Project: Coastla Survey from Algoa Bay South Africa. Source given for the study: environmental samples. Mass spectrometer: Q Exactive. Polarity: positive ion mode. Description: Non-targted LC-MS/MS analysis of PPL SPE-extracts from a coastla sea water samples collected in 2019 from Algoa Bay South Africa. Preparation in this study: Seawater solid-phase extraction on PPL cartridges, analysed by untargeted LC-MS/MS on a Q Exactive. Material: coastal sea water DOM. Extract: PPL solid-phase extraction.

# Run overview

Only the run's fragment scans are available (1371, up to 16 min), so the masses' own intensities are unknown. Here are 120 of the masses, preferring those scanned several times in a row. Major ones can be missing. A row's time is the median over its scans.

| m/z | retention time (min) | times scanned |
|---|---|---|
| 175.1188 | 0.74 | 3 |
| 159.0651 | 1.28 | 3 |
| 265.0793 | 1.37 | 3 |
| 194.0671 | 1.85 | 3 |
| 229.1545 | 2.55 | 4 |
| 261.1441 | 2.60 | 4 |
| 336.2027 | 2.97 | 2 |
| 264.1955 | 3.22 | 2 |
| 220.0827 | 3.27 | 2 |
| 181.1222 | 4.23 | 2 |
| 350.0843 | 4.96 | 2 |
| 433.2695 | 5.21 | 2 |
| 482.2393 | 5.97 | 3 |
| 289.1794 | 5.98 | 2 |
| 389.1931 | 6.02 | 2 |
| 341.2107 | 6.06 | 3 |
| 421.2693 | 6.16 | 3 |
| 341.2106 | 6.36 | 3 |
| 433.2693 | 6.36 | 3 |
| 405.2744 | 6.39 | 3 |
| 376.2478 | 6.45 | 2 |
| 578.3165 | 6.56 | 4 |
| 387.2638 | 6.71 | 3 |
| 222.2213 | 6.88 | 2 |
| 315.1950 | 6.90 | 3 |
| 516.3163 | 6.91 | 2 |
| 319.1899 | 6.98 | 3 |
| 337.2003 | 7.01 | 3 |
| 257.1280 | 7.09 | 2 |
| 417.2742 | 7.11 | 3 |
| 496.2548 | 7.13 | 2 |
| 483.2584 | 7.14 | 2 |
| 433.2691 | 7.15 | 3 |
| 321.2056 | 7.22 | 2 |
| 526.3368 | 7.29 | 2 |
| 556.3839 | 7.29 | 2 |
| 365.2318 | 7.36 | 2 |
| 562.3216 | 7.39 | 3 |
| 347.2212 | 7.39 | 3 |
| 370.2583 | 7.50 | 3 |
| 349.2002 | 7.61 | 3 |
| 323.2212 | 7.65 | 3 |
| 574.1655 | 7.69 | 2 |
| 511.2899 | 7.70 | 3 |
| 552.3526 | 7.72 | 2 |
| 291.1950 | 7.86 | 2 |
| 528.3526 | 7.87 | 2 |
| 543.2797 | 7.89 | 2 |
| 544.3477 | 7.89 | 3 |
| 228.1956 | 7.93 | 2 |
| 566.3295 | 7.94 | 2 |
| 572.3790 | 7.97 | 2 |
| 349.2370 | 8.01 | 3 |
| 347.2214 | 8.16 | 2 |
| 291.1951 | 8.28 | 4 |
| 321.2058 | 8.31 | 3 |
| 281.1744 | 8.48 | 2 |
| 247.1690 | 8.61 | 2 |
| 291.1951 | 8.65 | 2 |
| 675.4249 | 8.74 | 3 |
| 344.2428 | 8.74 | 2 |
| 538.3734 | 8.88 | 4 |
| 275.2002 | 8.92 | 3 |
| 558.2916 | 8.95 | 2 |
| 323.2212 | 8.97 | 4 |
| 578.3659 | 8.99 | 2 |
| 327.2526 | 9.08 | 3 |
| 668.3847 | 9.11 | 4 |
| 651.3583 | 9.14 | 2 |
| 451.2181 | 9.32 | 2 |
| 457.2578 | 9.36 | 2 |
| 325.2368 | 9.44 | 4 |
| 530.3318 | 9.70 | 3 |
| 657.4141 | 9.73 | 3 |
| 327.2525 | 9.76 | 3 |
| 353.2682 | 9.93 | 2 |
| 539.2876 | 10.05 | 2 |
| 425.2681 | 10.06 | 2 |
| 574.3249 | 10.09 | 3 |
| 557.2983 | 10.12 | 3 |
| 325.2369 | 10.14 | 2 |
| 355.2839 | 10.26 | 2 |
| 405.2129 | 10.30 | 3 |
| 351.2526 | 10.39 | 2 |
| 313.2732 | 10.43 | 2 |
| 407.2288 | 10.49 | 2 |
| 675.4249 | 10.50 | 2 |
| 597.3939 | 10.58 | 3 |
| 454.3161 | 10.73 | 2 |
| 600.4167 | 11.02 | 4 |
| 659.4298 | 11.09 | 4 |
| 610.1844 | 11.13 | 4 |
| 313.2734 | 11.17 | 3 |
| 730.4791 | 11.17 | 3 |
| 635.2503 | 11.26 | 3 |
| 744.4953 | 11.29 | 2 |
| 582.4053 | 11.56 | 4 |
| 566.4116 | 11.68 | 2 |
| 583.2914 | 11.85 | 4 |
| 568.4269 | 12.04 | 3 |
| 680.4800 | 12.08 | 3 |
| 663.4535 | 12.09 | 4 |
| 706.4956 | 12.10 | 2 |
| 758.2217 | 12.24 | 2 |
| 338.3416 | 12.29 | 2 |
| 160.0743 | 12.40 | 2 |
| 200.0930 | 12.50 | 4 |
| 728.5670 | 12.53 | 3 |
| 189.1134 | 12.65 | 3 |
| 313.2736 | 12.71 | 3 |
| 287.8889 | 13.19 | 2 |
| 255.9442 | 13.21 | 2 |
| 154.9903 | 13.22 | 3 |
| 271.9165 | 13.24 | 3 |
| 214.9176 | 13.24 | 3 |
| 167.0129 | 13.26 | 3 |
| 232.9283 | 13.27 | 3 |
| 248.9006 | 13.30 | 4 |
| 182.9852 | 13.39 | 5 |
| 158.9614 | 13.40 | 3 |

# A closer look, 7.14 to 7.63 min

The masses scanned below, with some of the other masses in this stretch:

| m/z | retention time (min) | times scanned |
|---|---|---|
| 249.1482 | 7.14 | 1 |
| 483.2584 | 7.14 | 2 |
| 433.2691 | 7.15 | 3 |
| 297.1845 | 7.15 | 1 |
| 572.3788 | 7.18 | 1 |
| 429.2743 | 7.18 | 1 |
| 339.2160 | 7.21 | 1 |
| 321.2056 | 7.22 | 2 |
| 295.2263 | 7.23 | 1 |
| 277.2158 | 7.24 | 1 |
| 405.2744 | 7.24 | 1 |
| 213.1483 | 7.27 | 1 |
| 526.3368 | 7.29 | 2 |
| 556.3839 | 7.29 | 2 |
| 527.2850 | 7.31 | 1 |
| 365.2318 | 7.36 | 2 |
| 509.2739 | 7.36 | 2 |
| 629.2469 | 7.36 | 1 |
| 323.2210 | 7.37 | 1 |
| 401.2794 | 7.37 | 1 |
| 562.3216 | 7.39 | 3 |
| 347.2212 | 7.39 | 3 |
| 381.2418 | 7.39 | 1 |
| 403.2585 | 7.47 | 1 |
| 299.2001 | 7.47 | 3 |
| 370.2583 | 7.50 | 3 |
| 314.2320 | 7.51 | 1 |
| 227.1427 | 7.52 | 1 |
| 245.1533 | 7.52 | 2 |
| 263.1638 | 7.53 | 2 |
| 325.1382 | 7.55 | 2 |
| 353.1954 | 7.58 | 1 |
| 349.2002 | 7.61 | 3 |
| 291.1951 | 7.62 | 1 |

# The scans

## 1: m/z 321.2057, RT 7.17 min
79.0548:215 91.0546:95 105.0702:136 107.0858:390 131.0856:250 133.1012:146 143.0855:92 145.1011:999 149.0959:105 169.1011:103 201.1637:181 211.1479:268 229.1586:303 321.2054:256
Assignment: Ion formula C19H29O4+; adduct and structure open.
Annotated peaks:
- 321.2054 = C19H29O4+ precursor
- 229.1586 = C16H21O+ loss of C3H8O3
- 211.1479 = C16H19+
- 201.1637 = C15H21+
- 169.1011 = C13H13+
- 149.0959 = C10H13O+
- 145.1011 = C11H13+
- 143.0855 = C11H11+
- 131.0856 = C10H11+
- 107.0858 = C8H11+
- 105.0702 = C8H9+
- 91.0546 = C7H7+
- 79.0548 = C6H7+

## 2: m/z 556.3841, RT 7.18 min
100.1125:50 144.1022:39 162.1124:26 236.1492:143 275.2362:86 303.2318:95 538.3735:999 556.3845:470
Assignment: Best ion formula, uncertain: C30H54NO8+.
Annotated peaks:
- 556.3845 = C30H54NO8+ precursor
- 538.3735 = C30H52NO7+ loss of H2O
- 303.2318 = C20H31O2+
- 236.1492 = C10H22NO5+
- 100.1125 = C6H14N+

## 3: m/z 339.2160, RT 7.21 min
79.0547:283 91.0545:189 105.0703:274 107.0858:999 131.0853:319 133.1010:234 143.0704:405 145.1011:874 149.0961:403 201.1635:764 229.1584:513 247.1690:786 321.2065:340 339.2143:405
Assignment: Ion formula C19H31O5+; adduct and structure open.
Annotated peaks:
- 339.2143 = C19H31O5+ precursor
- 321.2065 = C19H29O4+ loss of H2O
- 247.1690 = C16H23O2+ loss of C3H8O3
- 229.1584 = C16H21O+
- 201.1635 = C15H21+
- 149.0961 = C10H13O+
- 145.1011 = C11H13+
- 143.0704 = C7H11O3+
- 131.0853 = C10H11+
- 107.0858 = C8H11+
- 105.0703 = C8H9+
- 91.0545 = C7H7+
- 79.0547 = C6H7+

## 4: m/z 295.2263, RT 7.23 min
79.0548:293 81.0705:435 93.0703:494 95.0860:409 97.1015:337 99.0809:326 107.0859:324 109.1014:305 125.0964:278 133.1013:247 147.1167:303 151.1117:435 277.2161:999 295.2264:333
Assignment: Ion formula C18H31O3+; adduct and structure open.
Annotated peaks:
- 295.2264 = C18H31O3+ precursor
- 277.2161 = C18H29O2+ loss of H2O
- 151.1117 = C10H15O+
- 147.1167 = C11H15+
- 125.0964 = C8H13O+
- 109.1014 = C8H13+
- 107.0859 = C8H11+
- 99.0809 = C6H11O+
- 97.1015 = C7H13+
- 95.0860 = C7H11+
- 93.0703 = C7H9+
- 81.0705 = C6H9+
- 79.0548 = C6H7+

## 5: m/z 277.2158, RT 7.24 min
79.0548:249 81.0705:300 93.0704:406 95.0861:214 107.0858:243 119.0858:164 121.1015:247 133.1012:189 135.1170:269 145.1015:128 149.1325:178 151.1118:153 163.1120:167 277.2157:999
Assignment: Ion formula C18H29O2+; adduct and structure open.
Annotated peaks:
- 277.2157 = C18H29O2+ precursor
- 163.1120 = C11H15O+
- 151.1118 = C10H15O+
- 149.1325 = C11H17+
- 145.1015 = C11H13+
- 135.1170 = C10H15+
- 119.0858 = C9H11+
- 107.0858 = C8H11+
- 95.0861 = C7H11+
- 93.0704 = C7H9+
- 81.0705 = C6H9+
- 79.0548 = C6H7+

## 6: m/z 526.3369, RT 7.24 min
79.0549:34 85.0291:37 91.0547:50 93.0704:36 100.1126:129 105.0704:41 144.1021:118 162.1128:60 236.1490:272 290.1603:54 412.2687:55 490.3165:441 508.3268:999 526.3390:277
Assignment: Ion C28H48NO8+, likely [M+H]+ of C28H47NO8; structure open.
Annotated peaks:
- 526.3390 = C28H48NO8+ precursor
- 508.3268 = C28H46NO7+ loss of H2O
- 490.3165 = C28H44NO6+ loss of 2 H2O
- 412.2687 = C22H38NO6+
- 290.1603 = C13H24NO6+
- 236.1490 = C10H22NO5+
- 162.1128 = C7H16NO3+
- 144.1021 = C7H14NO2+
- 105.0704 = C8H9+
- 100.1126 = C6H14N+
- 91.0547 = C7H7+

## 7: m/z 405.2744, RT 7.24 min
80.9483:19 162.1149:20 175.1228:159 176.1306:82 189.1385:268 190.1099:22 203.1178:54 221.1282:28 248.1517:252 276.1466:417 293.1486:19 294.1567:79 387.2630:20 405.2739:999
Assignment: Ion formula C23H37N2O4+; adduct and structure open.
Annotated peaks:
- 405.2739 = C23H37N2O4+ precursor
- 276.1466 = C15H20N2O3+•
- 248.1517 = C14H20N2O2+•
- 221.1282 = C12H17N2O2+
- 203.1178 = C12H15N2O+
- 189.1385 = C12H17N2+
- 176.1306 = C11H16N2+•
- 175.1228 = C11H15N2+

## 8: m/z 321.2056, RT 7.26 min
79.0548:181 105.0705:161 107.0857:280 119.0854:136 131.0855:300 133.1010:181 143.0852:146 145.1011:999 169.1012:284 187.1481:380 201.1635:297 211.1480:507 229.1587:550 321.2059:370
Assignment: Ion formula C19H29O4+; adduct and structure open.
Annotated peaks:
- 321.2059 = C19H29O4+ precursor
- 229.1587 = C16H21O+ loss of C3H8O3
- 211.1480 = C16H19+
- 201.1635 = C15H21+
- 187.1481 = C14H19+
- 169.1012 = C13H13+
- 145.1011 = C11H13+
- 143.0852 = C11H11+
- 131.0855 = C10H11+
- 119.0854 = C9H11+
- 107.0857 = C8H11+
- 105.0705 = C8H9+
- 79.0548 = C6H7+

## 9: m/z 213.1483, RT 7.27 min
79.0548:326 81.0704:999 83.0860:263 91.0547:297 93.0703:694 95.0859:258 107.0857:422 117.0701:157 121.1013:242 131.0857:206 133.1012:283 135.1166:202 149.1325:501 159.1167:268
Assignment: Ion formula C12H21O3+; adduct and structure open.
Annotated peaks:
- 159.1167 = C12H15+ loss of 3 H2O
- 149.1325 = C11H17+ loss of CH2O2 + H2O
- 135.1166 = C10H15+ loss of C2H6O3
- 131.0857 = C10H11+
- 117.0701 = C9H9+
- 107.0857 = C8H11+
- 95.0859 = C7H11+
- 93.0703 = C7H9+
- 91.0547 = C7H7+
- 83.0860 = C6H11+
- 81.0704 = C6H9+
- 79.0548 = C6H7+

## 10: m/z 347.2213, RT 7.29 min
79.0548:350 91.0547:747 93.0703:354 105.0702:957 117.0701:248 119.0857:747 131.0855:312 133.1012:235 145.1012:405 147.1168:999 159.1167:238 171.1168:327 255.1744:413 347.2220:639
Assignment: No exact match. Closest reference: FA 20:5;O ([M+H-H2O]+ 301.2162), shifted by +46.0055 (+CH2O2). Ion formula C21H31O4+. The formula is firmer than the structure.
Annotated peaks:
- 347.2220 = C21H31O4+ precursor
- 255.1744 = C18H23O+ loss of C3H8O3
- 171.1168 = C13H15+
- 159.1167 = C12H15+
- 147.1168 = C11H15+
- 145.1012 = C11H13+
- 131.0855 = C10H11+
- 119.0857 = C9H11+
- 117.0701 = C9H9+
- 105.0702 = C8H9+
- 93.0703 = C7H9+
- 91.0547 = C7H7+
- 79.0548 = C6H7+

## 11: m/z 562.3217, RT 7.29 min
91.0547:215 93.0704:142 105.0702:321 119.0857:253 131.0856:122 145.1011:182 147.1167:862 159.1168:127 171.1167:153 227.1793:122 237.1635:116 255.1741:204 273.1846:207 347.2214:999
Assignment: Ion C27H48NO11+, likely [M+NH4]+ of C27H44O11; structure open.
Annotated peaks:
- 273.1846 = C18H25O2+
- 255.1741 = C18H23O+
- 237.1635 = C18H21+
- 227.1793 = C17H23+
- 171.1167 = C13H15+
- 159.1168 = C12H15+
- 147.1167 = C11H15+
- 145.1011 = C11H13+
- 131.0856 = C10H11+
- 119.0857 = C9H11+
- 105.0702 = C8H9+
- 93.0704 = C7H9+
- 91.0547 = C7H7+

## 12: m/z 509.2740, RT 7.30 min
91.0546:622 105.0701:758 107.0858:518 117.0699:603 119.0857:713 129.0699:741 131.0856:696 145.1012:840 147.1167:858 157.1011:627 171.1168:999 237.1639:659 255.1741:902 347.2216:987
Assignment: Ion formula C27H41O9+; adduct and structure open.
Annotated peaks:
- 347.2216 = C21H31O4+
- 255.1741 = C18H23O+
- 237.1639 = C18H21+
- 171.1168 = C13H15+
- 157.1011 = C12H13+
- 147.1167 = C11H15+
- 145.1012 = C11H13+
- 131.0856 = C10H11+
- 129.0699 = C10H9+
- 119.0857 = C9H11+
- 117.0699 = C9H9+
- 107.0858 = C8H11+
- 105.0701 = C8H9+
- 91.0546 = C7H7+

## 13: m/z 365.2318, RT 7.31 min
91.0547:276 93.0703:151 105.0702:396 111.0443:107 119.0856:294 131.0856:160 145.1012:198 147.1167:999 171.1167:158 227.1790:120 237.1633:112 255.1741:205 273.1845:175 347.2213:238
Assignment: Ion formula C21H33O5+; adduct and structure open.
Annotated peaks:
- 347.2213 = C21H31O4+ loss of H2O
- 273.1845 = C18H25O2+ loss of C3H8O3
- 255.1741 = C18H23O+
- 237.1633 = C18H21+
- 227.1790 = C17H23+
- 171.1167 = C13H15+
- 147.1167 = C11H15+
- 145.1012 = C11H13+
- 131.0856 = C10H11+
- 119.0856 = C9H11+
- 111.0443 = C6H7O2+
- 105.0702 = C8H9+
- 93.0703 = C7H9+
- 91.0547 = C7H7+

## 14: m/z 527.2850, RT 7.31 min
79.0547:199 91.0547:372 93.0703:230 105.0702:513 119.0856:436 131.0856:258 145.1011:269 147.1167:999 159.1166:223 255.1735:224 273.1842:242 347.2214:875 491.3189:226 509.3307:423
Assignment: Appears at about the same time as scan 11, and the two masses fit one molecule, C27H44O11, as [M+NH4]+ there and [M+H-H2O]+ here. So this ion is probably C27H43O10+.
Annotated peaks:
- 347.2214 = C21H31O4+
- 159.1166 = C12H15+
- 147.1167 = C11H15+
- 145.1011 = C11H13+
- 131.0856 = C10H11+
- 119.0856 = C9H11+
- 105.0702 = C8H9+
- 93.0703 = C7H9+
- 91.0547 = C7H7+
- 79.0547 = C6H7+

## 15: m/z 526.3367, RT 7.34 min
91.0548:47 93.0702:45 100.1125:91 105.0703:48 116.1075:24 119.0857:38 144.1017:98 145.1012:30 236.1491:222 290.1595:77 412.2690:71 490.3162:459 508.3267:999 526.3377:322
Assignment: Ion C28H48NO8+, likely [M+H]+ of C28H47NO8; structure open.
Annotated peaks:
- 526.3377 = C28H48NO8+ precursor
- 508.3267 = C28H46NO7+ loss of H2O
- 490.3162 = C28H44NO6+ loss of 2 H2O
- 412.2690 = C22H38NO6+
- 290.1595 = C13H24NO6+
- 236.1491 = C10H22NO5+
- 144.1017 = C7H14NO2+
- 105.0703 = C8H9+
- 100.1125 = C6H14N+
- 93.0702 = C7H9+
- 91.0548 = C7H7+

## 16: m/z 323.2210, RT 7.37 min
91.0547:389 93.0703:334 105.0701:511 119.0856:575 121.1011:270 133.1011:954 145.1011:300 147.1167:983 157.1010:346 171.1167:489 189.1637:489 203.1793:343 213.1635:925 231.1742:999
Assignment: Ion formula C19H31O4+; adduct and structure open.
Annotated peaks:
- 231.1742 = C16H23O+ loss of C3H8O3
- 213.1635 = C16H21+
- 203.1793 = C15H23+
- 189.1637 = C14H21+
- 171.1167 = C13H15+
- 157.1010 = C12H13+
- 147.1167 = C11H15+
- 145.1011 = C11H13+
- 119.0856 = C9H11+
- 105.0701 = C8H9+
- 93.0703 = C7H9+
- 91.0547 = C7H7+

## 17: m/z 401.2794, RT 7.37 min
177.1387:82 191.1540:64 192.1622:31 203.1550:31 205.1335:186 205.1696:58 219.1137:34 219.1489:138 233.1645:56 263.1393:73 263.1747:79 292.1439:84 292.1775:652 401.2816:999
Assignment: Best ion formula, uncertain: C24H37N2O3+.

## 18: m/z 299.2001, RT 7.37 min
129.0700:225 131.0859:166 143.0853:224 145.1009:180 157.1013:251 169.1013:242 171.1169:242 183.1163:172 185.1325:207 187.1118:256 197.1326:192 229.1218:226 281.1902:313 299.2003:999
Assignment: Ion formula C20H27O2+; adduct and structure open.
Annotated peaks:
- 299.2003 = C20H27O2+ precursor
- 281.1902 = C20H25O+ loss of H2O
- 229.1218 = C15H17O2+ loss of C5H10
- 197.1326 = C15H17+
- 187.1118 = C13H15O+
- 185.1325 = C14H17+
- 183.1163 = C14H15+
- 171.1169 = C13H15+
- 169.1013 = C13H13+
- 157.1013 = C12H13+
- 145.1009 = C11H13+
- 143.0853 = C11H11+
- 131.0859 = C10H11+
- 129.0700 = C10H9+

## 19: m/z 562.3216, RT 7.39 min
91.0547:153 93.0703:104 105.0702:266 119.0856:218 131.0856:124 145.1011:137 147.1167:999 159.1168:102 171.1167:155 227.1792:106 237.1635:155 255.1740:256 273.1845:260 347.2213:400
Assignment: Ion C27H48NO11+, likely [M+NH4]+ of C27H44O11; structure open.
Annotated peaks:
- 273.1845 = C18H25O2+
- 255.1740 = C18H23O+
- 237.1635 = C18H21+
- 227.1792 = C17H23+
- 171.1167 = C13H15+
- 159.1168 = C12H15+
- 147.1167 = C11H15+
- 145.1011 = C11H13+
- 131.0856 = C10H11+
- 119.0856 = C9H11+
- 105.0702 = C8H9+
- 93.0703 = C7H9+
- 91.0547 = C7H7+

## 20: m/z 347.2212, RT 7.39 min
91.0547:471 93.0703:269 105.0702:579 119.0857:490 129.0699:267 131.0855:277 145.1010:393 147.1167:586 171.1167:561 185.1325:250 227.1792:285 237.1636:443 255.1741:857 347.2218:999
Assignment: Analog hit: FA 20:5;O | [M+H-H2O]+ | delta +46.0055 | +CH2O2. That gives C21H31O4+. Treat the relationship as a lead only.
Annotated peaks:
- 347.2218 = C21H31O4+ precursor
- 255.1741 = C18H23O+ loss of C3H8O3
- 237.1636 = C18H21+
- 185.1325 = C14H17+
- 171.1167 = C13H15+
- 147.1167 = C11H15+
- 145.1010 = C11H13+
- 131.0855 = C10H11+
- 129.0699 = C10H9+
- 119.0857 = C9H11+
- 105.0702 = C8H9+
- 93.0703 = C7H9+
- 91.0547 = C7H7+

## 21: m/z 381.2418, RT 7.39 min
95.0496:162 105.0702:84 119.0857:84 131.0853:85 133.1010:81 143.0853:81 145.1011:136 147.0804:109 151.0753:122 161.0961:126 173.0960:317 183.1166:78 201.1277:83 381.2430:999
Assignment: Ion formula C25H33O3+; adduct and structure open.
Annotated peaks:
- 381.2430 = C25H33O3+ precursor
- 201.1277 = C14H17O+
- 183.1166 = C14H15+
- 173.0960 = C12H13O+
- 161.0961 = C11H13O+
- 151.0753 = C9H11O2+
- 147.0804 = C10H11O+
- 145.1011 = C11H13+
- 143.0853 = C11H11+
- 131.0853 = C10H11+
- 119.0857 = C9H11+
- 105.0702 = C8H9+
- 95.0496 = C6H7O+

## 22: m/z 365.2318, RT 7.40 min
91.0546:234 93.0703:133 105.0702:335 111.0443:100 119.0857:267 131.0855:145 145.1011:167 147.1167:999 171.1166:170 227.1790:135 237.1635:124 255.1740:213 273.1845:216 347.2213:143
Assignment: Ion formula C21H33O5+; adduct and structure open.
Annotated peaks:
- 347.2213 = C21H31O4+ loss of H2O
- 273.1845 = C18H25O2+ loss of C3H8O3
- 255.1740 = C18H23O+
- 237.1635 = C18H21+
- 227.1790 = C17H23+
- 171.1166 = C13H15+
- 147.1167 = C11H15+
- 145.1011 = C11H13+
- 131.0855 = C10H11+
- 119.0857 = C9H11+
- 111.0443 = C6H7O2+
- 105.0702 = C8H9+
- 93.0703 = C7H9+
- 91.0546 = C7H7+

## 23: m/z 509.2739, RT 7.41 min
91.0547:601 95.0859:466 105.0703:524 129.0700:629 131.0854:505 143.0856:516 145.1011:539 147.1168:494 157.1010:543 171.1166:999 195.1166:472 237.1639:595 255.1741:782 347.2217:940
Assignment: Ion formula C27H41O9+; adduct and structure open.
Annotated peaks:
- 347.2217 = C21H31O4+
- 255.1741 = C18H23O+
- 237.1639 = C18H21+
- 195.1166 = C15H15+
- 171.1166 = C13H15+
- 157.1010 = C12H13+
- 147.1168 = C11H15+
- 145.1011 = C11H13+
- 143.0856 = C11H11+
- 131.0854 = C10H11+
- 129.0700 = C10H9+
- 105.0703 = C8H9+
- 95.0859 = C7H11+
- 91.0547 = C7H7+

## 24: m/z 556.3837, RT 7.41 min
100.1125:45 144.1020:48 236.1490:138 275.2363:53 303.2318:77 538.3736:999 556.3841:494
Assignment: Best ion formula, uncertain: C30H54NO8+.
Annotated peaks:
- 556.3841 = C30H54NO8+ precursor
- 538.3736 = C30H52NO7+ loss of H2O
- 303.2318 = C20H31O2+
- 236.1490 = C10H22NO5+
- 144.1020 = C7H14NO2+
- 100.1125 = C6H14N+

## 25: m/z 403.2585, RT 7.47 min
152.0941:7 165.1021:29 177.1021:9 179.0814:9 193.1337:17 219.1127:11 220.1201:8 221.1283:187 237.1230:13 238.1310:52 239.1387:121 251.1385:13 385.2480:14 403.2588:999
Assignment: Level 4: C23H34N2O4 | [M+H]+.
Annotated peaks:
- 403.2588 = C23H35N2O4+ precursor
- 251.1385 = C13H19N2O3+
- 239.1387 = C12H19N2O3+
- 238.1310 = C12H18N2O3+•
- 237.1230 = C12H17N2O3+
- 221.1283 = C12H17N2O2+
- 219.1127 = C12H15N2O2+
- 193.1337 = C11H17N2O+
- 179.0814 = C9H11N2O2+
- 177.1021 = C10H13N2O+
- 165.1021 = C9H13N2O+

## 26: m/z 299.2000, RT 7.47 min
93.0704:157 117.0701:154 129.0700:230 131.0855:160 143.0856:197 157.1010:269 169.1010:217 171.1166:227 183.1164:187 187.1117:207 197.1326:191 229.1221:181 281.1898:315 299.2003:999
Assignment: Ion formula C20H27O2+; adduct and structure open.
Annotated peaks:
- 299.2003 = C20H27O2+ precursor
- 281.1898 = C20H25O+ loss of H2O
- 229.1221 = C15H17O2+ loss of C5H10
- 197.1326 = C15H17+
- 187.1117 = C13H15O+
- 183.1164 = C14H15+
- 171.1166 = C13H15+
- 169.1010 = C13H13+
- 157.1010 = C12H13+
- 143.0856 = C11H11+
- 131.0855 = C10H11+
- 129.0700 = C10H9+
- 117.0701 = C9H9+
- 93.0704 = C7H9+

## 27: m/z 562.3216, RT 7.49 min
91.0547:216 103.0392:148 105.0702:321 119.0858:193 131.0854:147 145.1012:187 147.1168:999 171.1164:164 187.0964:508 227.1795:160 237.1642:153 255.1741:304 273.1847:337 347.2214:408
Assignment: Ion C27H48NO11+, likely [M+NH4]+ of C27H44O11; structure open.
Annotated peaks:
- 273.1847 = C18H25O2+
- 255.1741 = C18H23O+
- 237.1642 = C18H21+
- 227.1795 = C17H23+
- 187.0964 = C9H15O4+
- 171.1164 = C13H15+
- 147.1168 = C11H15+
- 145.1012 = C11H13+
- 131.0854 = C10H11+
- 119.0858 = C9H11+
- 105.0702 = C8H9+
- 103.0392 = C4H7O3+
- 91.0547 = C7H7+

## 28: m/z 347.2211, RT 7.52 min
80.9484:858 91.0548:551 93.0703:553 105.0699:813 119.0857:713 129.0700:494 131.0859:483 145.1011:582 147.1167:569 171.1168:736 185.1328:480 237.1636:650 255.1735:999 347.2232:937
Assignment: Ion formula C21H31O4+; adduct and structure open.
Annotated peaks:
- 347.2232 = C21H31O4+ precursor
- 237.1636 = C18H21+
- 185.1328 = C14H17+
- 171.1168 = C13H15+
- 147.1167 = C11H15+
- 145.1011 = C11H13+
- 131.0859 = C10H11+
- 129.0700 = C10H9+
- 119.0857 = C9H11+
- 105.0699 = C8H9+
- 93.0703 = C7H9+
- 91.0548 = C7H7+

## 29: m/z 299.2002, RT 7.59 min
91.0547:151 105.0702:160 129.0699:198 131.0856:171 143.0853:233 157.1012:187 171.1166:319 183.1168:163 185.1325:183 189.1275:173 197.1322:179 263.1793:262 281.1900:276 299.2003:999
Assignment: Ion formula C20H27O2+; adduct and structure open.
Annotated peaks:
- 299.2003 = C20H27O2+ precursor
- 281.1900 = C20H25O+ loss of H2O
- 263.1793 = C20H23+ loss of 2 H2O
- 197.1322 = C15H17+
- 189.1275 = C13H17O+
- 185.1325 = C14H17+
- 183.1168 = C14H15+
- 171.1166 = C13H15+
- 157.1012 = C12H13+
- 143.0853 = C11H11+
- 131.0856 = C10H11+
- 129.0699 = C10H9+
- 105.0702 = C8H9+
- 91.0547 = C7H7+

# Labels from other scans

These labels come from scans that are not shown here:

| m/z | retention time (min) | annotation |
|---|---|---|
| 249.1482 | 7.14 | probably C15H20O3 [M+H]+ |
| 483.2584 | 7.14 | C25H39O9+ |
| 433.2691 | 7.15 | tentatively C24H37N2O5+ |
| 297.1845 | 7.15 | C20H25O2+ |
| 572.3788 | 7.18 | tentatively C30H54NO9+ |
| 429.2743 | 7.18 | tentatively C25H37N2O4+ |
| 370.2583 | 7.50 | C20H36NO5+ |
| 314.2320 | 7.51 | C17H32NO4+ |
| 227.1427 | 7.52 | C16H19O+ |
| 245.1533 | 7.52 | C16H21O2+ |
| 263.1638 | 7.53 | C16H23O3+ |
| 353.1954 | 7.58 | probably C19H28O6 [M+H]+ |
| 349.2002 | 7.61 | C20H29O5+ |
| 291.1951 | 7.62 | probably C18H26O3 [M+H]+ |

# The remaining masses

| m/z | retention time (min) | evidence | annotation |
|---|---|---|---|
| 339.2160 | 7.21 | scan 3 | C19H31O5+ |
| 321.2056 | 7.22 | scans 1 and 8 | C19H29O4+ |
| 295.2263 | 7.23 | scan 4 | C18H31O3+ |
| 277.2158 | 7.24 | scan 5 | C18H29O2+ |
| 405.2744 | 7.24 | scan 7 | C23H37N2O4+ |
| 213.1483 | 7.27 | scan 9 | C12H21O3+ |
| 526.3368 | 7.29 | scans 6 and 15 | probably C28H47NO8 [M+H]+ |
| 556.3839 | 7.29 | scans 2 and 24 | tentatively C30H54NO8+ |
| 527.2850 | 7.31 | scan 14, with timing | probably [M+H-H2O]+ of the molecule that gives 562.3216 (C27H44O11) |
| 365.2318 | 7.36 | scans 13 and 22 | C21H33O5+ |
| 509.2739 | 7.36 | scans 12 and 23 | C27H41O9+ |
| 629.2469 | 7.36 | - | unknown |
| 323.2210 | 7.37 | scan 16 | C19H31O4+ |
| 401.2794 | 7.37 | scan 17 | tentatively C24H37N2O3+ |
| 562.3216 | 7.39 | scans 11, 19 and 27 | probably C27H44O11 [M+NH4]+ |
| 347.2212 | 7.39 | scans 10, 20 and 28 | C21H31O4+ |
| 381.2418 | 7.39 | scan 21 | C25H33O3+ |
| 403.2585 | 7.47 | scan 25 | probably C23H34N2O4 [M+H]+ |
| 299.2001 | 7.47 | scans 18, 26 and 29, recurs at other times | C20H27O2+ (perhaps background, or a peak's tail) |
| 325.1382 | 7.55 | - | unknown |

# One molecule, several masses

- At 7.39 min, 2 masses probably come from one molecule, C27H44O11: 562.3216 [M+NH4]+ and 527.2850 [M+H-H2O]+.